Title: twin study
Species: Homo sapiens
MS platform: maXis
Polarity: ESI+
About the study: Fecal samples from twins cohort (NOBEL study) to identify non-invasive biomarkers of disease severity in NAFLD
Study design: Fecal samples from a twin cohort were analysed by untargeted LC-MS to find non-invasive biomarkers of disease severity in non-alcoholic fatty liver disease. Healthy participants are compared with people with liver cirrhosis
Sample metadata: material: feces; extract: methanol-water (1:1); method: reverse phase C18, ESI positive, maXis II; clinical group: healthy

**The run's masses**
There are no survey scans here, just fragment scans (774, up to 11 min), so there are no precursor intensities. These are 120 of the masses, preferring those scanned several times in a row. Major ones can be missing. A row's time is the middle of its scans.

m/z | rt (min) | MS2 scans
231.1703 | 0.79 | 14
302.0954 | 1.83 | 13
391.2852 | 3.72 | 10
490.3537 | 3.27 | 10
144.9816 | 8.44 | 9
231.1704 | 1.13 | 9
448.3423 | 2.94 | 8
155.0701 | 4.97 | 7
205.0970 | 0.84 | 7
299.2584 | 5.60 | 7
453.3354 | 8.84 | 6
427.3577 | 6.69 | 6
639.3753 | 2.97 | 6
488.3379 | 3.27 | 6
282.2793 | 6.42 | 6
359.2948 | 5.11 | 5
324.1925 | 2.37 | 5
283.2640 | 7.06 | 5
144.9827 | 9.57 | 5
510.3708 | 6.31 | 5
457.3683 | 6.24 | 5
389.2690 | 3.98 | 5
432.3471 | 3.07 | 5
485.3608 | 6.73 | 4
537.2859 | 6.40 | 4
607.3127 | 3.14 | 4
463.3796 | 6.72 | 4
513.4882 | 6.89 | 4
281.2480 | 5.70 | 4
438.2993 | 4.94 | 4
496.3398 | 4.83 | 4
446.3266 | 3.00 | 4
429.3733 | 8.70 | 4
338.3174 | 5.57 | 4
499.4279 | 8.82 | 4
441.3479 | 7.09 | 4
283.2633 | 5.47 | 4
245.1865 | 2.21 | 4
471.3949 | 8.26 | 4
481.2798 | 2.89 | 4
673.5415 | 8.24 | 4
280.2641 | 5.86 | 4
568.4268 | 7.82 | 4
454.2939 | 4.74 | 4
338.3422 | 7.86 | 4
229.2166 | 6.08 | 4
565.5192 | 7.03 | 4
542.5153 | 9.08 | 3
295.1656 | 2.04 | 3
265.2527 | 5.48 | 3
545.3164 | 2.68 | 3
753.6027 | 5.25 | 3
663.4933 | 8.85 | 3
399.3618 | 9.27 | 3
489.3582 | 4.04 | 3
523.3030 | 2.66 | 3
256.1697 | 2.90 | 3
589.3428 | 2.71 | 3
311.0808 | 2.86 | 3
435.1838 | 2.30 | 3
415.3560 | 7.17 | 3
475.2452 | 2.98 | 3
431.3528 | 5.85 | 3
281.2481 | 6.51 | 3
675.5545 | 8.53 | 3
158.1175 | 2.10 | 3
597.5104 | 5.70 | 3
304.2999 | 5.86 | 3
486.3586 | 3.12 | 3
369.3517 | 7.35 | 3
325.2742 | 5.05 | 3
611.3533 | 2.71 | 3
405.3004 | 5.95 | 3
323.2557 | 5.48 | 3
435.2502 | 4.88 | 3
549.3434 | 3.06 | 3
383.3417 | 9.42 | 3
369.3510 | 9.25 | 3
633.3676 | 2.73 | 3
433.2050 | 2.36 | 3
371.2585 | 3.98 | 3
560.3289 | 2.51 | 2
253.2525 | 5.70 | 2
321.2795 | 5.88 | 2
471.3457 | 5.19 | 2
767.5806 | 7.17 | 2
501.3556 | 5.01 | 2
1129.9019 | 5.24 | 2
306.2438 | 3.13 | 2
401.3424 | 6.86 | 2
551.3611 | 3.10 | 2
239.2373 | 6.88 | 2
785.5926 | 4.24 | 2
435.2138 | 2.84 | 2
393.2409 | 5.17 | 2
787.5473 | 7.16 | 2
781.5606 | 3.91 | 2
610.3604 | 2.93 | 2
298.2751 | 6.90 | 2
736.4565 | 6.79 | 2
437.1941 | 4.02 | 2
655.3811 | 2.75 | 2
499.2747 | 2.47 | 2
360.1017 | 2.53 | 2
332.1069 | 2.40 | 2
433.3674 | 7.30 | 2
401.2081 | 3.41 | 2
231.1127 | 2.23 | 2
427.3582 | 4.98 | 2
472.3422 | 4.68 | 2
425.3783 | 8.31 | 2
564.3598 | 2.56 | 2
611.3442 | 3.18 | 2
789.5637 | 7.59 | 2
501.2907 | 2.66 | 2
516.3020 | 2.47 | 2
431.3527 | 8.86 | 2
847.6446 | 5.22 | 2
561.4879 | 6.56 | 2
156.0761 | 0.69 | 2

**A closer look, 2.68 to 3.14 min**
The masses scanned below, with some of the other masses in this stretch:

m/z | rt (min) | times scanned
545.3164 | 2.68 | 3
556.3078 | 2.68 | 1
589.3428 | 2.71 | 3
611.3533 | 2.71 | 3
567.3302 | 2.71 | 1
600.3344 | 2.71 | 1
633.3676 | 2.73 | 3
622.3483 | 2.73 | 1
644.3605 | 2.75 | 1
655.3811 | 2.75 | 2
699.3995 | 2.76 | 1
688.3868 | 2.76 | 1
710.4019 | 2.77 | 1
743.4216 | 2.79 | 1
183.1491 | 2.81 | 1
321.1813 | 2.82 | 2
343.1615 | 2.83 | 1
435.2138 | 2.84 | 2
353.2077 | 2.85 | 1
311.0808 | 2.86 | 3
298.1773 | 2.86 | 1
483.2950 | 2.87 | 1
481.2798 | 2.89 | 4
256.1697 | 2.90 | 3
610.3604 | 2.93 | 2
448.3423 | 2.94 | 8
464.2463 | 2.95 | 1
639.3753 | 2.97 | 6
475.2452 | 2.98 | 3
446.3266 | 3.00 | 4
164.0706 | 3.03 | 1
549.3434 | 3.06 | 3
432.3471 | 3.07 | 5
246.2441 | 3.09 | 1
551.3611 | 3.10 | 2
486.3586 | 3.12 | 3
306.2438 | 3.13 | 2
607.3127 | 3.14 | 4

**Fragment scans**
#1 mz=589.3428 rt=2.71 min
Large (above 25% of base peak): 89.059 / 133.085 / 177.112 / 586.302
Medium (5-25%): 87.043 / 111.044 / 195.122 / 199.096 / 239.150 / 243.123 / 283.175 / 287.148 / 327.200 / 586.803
Small ions: 89.059 C4H9O2+, 87.043 C4H7O2+. Commonly read as 89.059 (polyethylene glycol unit), though other structures fit. Formula: undetermined. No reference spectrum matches.

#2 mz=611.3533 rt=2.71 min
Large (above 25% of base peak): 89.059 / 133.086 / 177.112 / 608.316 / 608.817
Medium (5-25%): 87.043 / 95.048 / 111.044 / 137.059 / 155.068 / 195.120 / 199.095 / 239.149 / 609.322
Ion formula probably C34H52NaO8+. This scan alone may not settle the call.

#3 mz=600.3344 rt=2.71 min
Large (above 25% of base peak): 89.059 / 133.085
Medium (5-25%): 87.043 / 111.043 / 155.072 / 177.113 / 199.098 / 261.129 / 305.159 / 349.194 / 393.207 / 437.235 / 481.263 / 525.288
Ion formula probably C30H50NO11+. This spectrum alone may not be enough to confirm it.

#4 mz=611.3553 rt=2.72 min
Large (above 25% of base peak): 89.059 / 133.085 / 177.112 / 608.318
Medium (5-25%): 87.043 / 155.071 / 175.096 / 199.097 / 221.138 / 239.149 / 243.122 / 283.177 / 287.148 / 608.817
Ion formula probably C34H52NaO8+. This scan alone may not settle the call.

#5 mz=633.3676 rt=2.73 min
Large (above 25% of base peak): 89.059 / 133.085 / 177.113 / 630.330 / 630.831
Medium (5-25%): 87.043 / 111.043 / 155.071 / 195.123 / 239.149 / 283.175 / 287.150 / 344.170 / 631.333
Small ions: 155.071 C8H11O3+, 89.059 C4H9O2+, 87.043 C4H7O2+. Commonly read as 89.059 (polyethylene glycol unit), though other structures fit. Formula: undetermined. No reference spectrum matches.

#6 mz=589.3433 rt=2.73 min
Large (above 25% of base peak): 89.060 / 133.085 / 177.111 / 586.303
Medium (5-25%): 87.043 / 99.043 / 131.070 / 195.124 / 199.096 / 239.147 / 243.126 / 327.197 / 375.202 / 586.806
Small ions: 89.060 C4H9O2+, 87.043 C4H7O2+. Commonly read as 89.060 (polyethylene glycol unit), though other structures fit. Formula: undetermined. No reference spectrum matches.

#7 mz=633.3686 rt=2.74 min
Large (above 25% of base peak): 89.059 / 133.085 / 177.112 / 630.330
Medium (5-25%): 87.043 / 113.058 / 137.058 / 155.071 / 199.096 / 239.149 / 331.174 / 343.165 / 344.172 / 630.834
Small ions: 155.071 C8H11O3+, 89.059 C4H9O2+, 87.043 C4H7O2+. Commonly read as 89.059 (polyethylene glycol unit), though other structures fit. Formula: undetermined. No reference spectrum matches.

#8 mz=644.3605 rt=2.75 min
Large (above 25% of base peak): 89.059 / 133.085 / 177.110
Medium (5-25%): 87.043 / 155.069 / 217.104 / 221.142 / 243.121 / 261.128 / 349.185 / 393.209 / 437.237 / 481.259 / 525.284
Small ions: 89.059 C4H9O2+, 87.043 C4H7O2+. Commonly read as 89.059 (polyethylene glycol unit), though other structures fit. Formula: undetermined. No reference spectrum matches.

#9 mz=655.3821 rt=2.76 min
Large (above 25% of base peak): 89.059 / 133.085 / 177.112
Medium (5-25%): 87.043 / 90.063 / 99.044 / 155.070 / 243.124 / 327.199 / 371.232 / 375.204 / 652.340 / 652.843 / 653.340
Small ions: 89.059 C4H9O2+, 87.043 C4H7O2+. Commonly read as 89.059 (polyethylene glycol unit), though other structures fit. Formula: undetermined. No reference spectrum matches.

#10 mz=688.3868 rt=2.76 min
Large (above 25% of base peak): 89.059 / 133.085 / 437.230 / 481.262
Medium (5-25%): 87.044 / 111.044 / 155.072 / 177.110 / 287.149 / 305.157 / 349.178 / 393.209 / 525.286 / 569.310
Small ions: 89.059 C4H9O2+, 87.044 C4H7O2+. Commonly read as 89.059 (polyethylene glycol unit), though other structures fit. Formula: undetermined. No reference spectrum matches.

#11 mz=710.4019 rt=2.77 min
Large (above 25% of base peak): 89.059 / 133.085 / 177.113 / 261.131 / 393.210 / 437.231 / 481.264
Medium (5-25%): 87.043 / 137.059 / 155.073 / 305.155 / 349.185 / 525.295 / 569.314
Small ions: 89.059 C4H9O2+, 87.043 C4H7O2+. Commonly read as 89.059 (polyethylene glycol unit), though other structures fit. Formula: undetermined. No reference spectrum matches.

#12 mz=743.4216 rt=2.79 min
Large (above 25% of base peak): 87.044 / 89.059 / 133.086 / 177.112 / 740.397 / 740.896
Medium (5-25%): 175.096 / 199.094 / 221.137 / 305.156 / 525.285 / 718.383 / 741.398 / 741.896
Small ions: 89.059 C4H9O2+, 87.044 C4H7O2+. Commonly read as 89.059 (polyethylene glycol unit), though other structures fit. Formula: undetermined. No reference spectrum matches.

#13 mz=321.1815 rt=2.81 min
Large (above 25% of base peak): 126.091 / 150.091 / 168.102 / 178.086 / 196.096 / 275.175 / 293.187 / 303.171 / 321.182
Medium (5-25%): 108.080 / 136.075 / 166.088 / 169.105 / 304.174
Neutral losses: H2O to 303.171, CO to 293.187, CH2O2 to 275.175. Fragment formulas: 303.171 C17H23N2O3+, 196.096 C10H14NO3+, 168.102 C9H14NO2+. C17H25N2O4+; most likely C17H24N2O4 as [M+H]+. No structure assigned.

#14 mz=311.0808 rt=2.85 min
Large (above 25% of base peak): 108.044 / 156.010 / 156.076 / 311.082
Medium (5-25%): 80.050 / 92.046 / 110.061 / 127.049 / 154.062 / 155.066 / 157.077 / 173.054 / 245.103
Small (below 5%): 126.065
Fragment formulas: 245.103 C12H13N4O2+, 156.076 C6H10N3O2+, 156.010 C6H6NO2S+, 127.049 C5H7N2O2+, 108.044 C6H6NO+, 80.050 C5H6N+. Likely Sulfadimethoxine, COc1cc(NS(=O)(=O)c2ccc(N)cc2)nc(OC)n1 (C12H14N4O4S, [M+H]+). Likely class: Benzene and substituted derivatives.
Possible structures for C12H14N4O4S [M+H]+ (probability):
Sulfadimethoxine, COc1cc(NS(=O)(=O)c2ccc(N)cc2)nc(OC)n1: 0.76
sulphamoprine, COc1cc(OC)nc(NS(=O)(=O)c2ccc(N)cc2)n1: 0.09
Sulfadoxine, COc1ncnc(NS(=O)(=O)c2ccc(N)cc2)c1OC: 0.05
something else: 0.10

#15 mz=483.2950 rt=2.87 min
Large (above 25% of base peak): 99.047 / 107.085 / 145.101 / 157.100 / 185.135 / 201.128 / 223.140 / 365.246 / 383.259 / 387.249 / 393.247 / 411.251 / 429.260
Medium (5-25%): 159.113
Small ions: 157.100 C12H13+, 145.101 C11H13+, 107.085 C8H11+. Formula: undetermined. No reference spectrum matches.

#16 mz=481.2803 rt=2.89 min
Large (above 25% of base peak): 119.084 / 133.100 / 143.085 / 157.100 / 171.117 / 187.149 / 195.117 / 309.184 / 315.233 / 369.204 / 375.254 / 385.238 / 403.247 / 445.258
Neutral losses: 2 H2O to 445.258. C26H41O8+; most likely C26H40O8 as [M+H]+. No structure assigned. This scan alone may not settle the call.

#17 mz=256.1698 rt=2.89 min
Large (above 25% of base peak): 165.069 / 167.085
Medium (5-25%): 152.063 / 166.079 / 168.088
Ion formula probably C17H22NO+. This scan alone may not settle the call.

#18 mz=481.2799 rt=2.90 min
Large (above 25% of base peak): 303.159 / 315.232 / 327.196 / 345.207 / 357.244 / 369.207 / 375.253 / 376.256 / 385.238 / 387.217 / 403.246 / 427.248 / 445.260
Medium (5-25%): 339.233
Neutral losses: 2 H2O to 445.260, 3 H2O to 427.248. Assigned product ions: 445.260 C26H37O6+, 387.217 C23H31O5+, 385.238 C24H33O4+, 375.253 C23H35O4+, 369.207 C23H29O4+, 315.232 C21H31O2+. C26H41O8+; most likely C26H40O8 as [M+H]+. No structure assigned.

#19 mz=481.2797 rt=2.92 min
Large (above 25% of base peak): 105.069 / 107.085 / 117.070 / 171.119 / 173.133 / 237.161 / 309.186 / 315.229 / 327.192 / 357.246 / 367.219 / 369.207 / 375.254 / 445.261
Ion formula probably C26H41O8+. This scan alone may not settle the call.

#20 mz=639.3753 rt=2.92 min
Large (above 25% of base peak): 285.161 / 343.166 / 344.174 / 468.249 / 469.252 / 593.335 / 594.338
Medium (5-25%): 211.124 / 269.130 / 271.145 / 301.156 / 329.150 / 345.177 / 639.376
Neutral losses: C2H6O to 593.335. Assigned ions: 593.335 C33H45N4O6+, 468.249 C26H34N3O5+, 344.174 C22H22N3O+, 343.166 C19H23N2O4+, 285.161 C17H21N2O2+, 211.124 C14H15N2+. C35H51N4O7+; most likely C35H50N4O7 as [M+H]+. No structure assigned. Likely class: Tetrapyrroles and derivatives.

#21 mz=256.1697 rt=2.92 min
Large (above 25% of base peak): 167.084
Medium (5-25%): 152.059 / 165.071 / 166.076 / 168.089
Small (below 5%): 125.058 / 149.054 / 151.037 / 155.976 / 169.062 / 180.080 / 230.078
Ion formula probably C17H22NO+. This scan alone may not settle the call.

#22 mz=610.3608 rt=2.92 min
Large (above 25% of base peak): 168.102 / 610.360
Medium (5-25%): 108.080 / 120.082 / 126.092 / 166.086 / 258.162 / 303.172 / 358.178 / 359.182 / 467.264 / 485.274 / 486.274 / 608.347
C33H48N5O6+; most likely C33H47N5O6 as [M+H]+. No structure assigned.

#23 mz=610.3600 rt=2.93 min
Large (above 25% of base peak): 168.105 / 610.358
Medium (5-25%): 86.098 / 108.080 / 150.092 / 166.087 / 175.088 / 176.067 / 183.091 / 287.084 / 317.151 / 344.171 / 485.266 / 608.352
C33H48N5O6+; most likely C33H47N5O6 as [M+H]+. No structure assigned. This scan alone may not settle the call.

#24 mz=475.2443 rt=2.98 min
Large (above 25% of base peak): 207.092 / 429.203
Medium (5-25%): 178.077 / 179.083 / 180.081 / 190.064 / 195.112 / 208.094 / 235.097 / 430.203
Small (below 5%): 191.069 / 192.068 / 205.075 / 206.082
Neutral losses: C2H6O to 429.203. Assigned ions: 429.203 C24H25N6O2+, 235.097 C14H11N4+, 207.092 C14H11N2+, 195.112 C10H15N2O2+. C26H31N6O3+; most likely C26H30N6O3 as [M+H]+. No structure assigned. Likely class: Benzene and substituted derivatives.
Possible structures for C26H30N6O3 [M+H]+ (probability):
CCCc1nc(C(C)(C)O)c(C(=O)OCC)n1Cc1ccc(-c2ccccc2-c2nn[nH]n2)cc1: 0.24
something else: 0.76

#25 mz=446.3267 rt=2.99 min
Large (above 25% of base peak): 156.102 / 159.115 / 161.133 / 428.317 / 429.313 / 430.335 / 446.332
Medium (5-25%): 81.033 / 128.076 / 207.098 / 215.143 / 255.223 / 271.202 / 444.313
Assigned ions: 428.317 C27H42NO3+, 161.133 C12H17+. Composition C27H44NO4+; not identified further.
Possible structures for C27H43NO4 [M+H]+ (probability):
CC(=O)C1CCC2C3CCC4CC(O)C(N5CCOC(C)(C)C5)CC4(C)C3C(=O)CC12C: 0.20
something else: 0.80

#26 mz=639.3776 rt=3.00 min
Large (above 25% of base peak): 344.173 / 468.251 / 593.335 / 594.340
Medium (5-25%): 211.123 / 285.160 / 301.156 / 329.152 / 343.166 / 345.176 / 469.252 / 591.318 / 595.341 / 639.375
Fragment formulas: 593.335 C33H45N4O6+, 468.251 C26H34N3O5+, 344.173 C22H22N3O+, 343.166 C19H23N2O4+. C35H51N4O7+; most likely C35H50N4O7 as [M+H]+. No structure assigned. Likely class: Tetrapyrroles and derivatives.

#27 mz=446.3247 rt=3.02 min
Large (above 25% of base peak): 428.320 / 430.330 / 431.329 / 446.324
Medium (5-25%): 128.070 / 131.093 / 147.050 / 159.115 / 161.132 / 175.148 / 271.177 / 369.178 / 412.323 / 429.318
Fragments: 175.148 C13H19+, 161.132 C12H17+, 128.070 C6H10NO2+. Ion formula probably C27H44NO4+.

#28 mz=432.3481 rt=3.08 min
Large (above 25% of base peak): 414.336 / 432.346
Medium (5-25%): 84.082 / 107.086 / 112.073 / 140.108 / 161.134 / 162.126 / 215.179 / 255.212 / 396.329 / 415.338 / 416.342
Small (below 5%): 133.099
Fragment formulas: 414.336 C27H44NO2+, 255.212 C19H27+, 215.179 C16H23+, 140.108 C8H14NO+, 107.086 C8H11+. Composition C27H46NO3+; not identified further.

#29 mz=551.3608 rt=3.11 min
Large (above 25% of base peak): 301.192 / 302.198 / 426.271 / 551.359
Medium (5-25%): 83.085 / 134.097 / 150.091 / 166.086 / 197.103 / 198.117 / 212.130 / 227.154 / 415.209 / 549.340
Small ions: 134.097 C9H12N+, 83.085 C6H11+. Formula: undetermined. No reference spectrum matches.

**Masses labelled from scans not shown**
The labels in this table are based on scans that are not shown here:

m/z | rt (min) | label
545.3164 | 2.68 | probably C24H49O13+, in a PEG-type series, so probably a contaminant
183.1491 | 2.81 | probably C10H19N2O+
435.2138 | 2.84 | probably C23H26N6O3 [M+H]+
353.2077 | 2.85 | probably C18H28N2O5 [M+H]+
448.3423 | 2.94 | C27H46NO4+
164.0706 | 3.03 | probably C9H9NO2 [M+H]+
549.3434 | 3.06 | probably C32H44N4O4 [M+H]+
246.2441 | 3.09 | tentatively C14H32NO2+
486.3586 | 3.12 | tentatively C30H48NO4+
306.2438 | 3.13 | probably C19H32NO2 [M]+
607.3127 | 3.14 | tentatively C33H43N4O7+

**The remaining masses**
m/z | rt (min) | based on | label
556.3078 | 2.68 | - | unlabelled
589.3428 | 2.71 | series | likely an ethoxylated polymer, in a series with steps of C2H4O
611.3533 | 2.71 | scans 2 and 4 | tentatively C34H52NaO8+, in a PEG-type series, so probably a contaminant
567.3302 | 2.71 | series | likely an ethoxylated polymer, in a series with steps of C2H4O
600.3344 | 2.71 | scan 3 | tentatively C30H50NO11+
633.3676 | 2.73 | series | likely an ethoxylated polymer, in a series with steps of C2H4O
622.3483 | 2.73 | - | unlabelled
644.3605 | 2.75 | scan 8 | unlabelled
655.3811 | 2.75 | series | likely an ethoxylated polymer, in a series with steps of C2H4O
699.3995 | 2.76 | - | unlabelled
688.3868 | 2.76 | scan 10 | unlabelled
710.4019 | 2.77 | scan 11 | unlabelled
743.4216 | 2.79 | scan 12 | unlabelled
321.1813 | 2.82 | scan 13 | probably C17H24N2O4 [M+H]+
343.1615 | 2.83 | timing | probably [M+Na]+ of the molecule that gives 321.1813 (C17H24N2O4)
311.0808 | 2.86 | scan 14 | likely Sulfadimethoxine, C12H14N4O4S [M+H]+, often an added standard
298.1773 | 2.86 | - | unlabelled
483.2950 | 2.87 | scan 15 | unlabelled
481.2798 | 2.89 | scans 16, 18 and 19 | probably C26H40O8 [M+H]+
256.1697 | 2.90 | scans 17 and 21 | tentatively C17H22NO+
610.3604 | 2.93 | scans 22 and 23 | probably C33H47N5O6 [M+H]+
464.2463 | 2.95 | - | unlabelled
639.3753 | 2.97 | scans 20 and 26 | probably C35H50N4O7 [M+H]+
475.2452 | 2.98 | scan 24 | probably C26H30N6O3 [M+H]+
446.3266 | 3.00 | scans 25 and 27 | C27H44NO4+
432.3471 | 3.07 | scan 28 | C27H46NO3+
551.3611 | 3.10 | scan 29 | unlabelled

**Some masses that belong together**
- At 2.82 min, 2 masses probably come from one molecule, C17H24N2O4: 321.1813 [M+H]+ and 343.1615 [M+Na]+.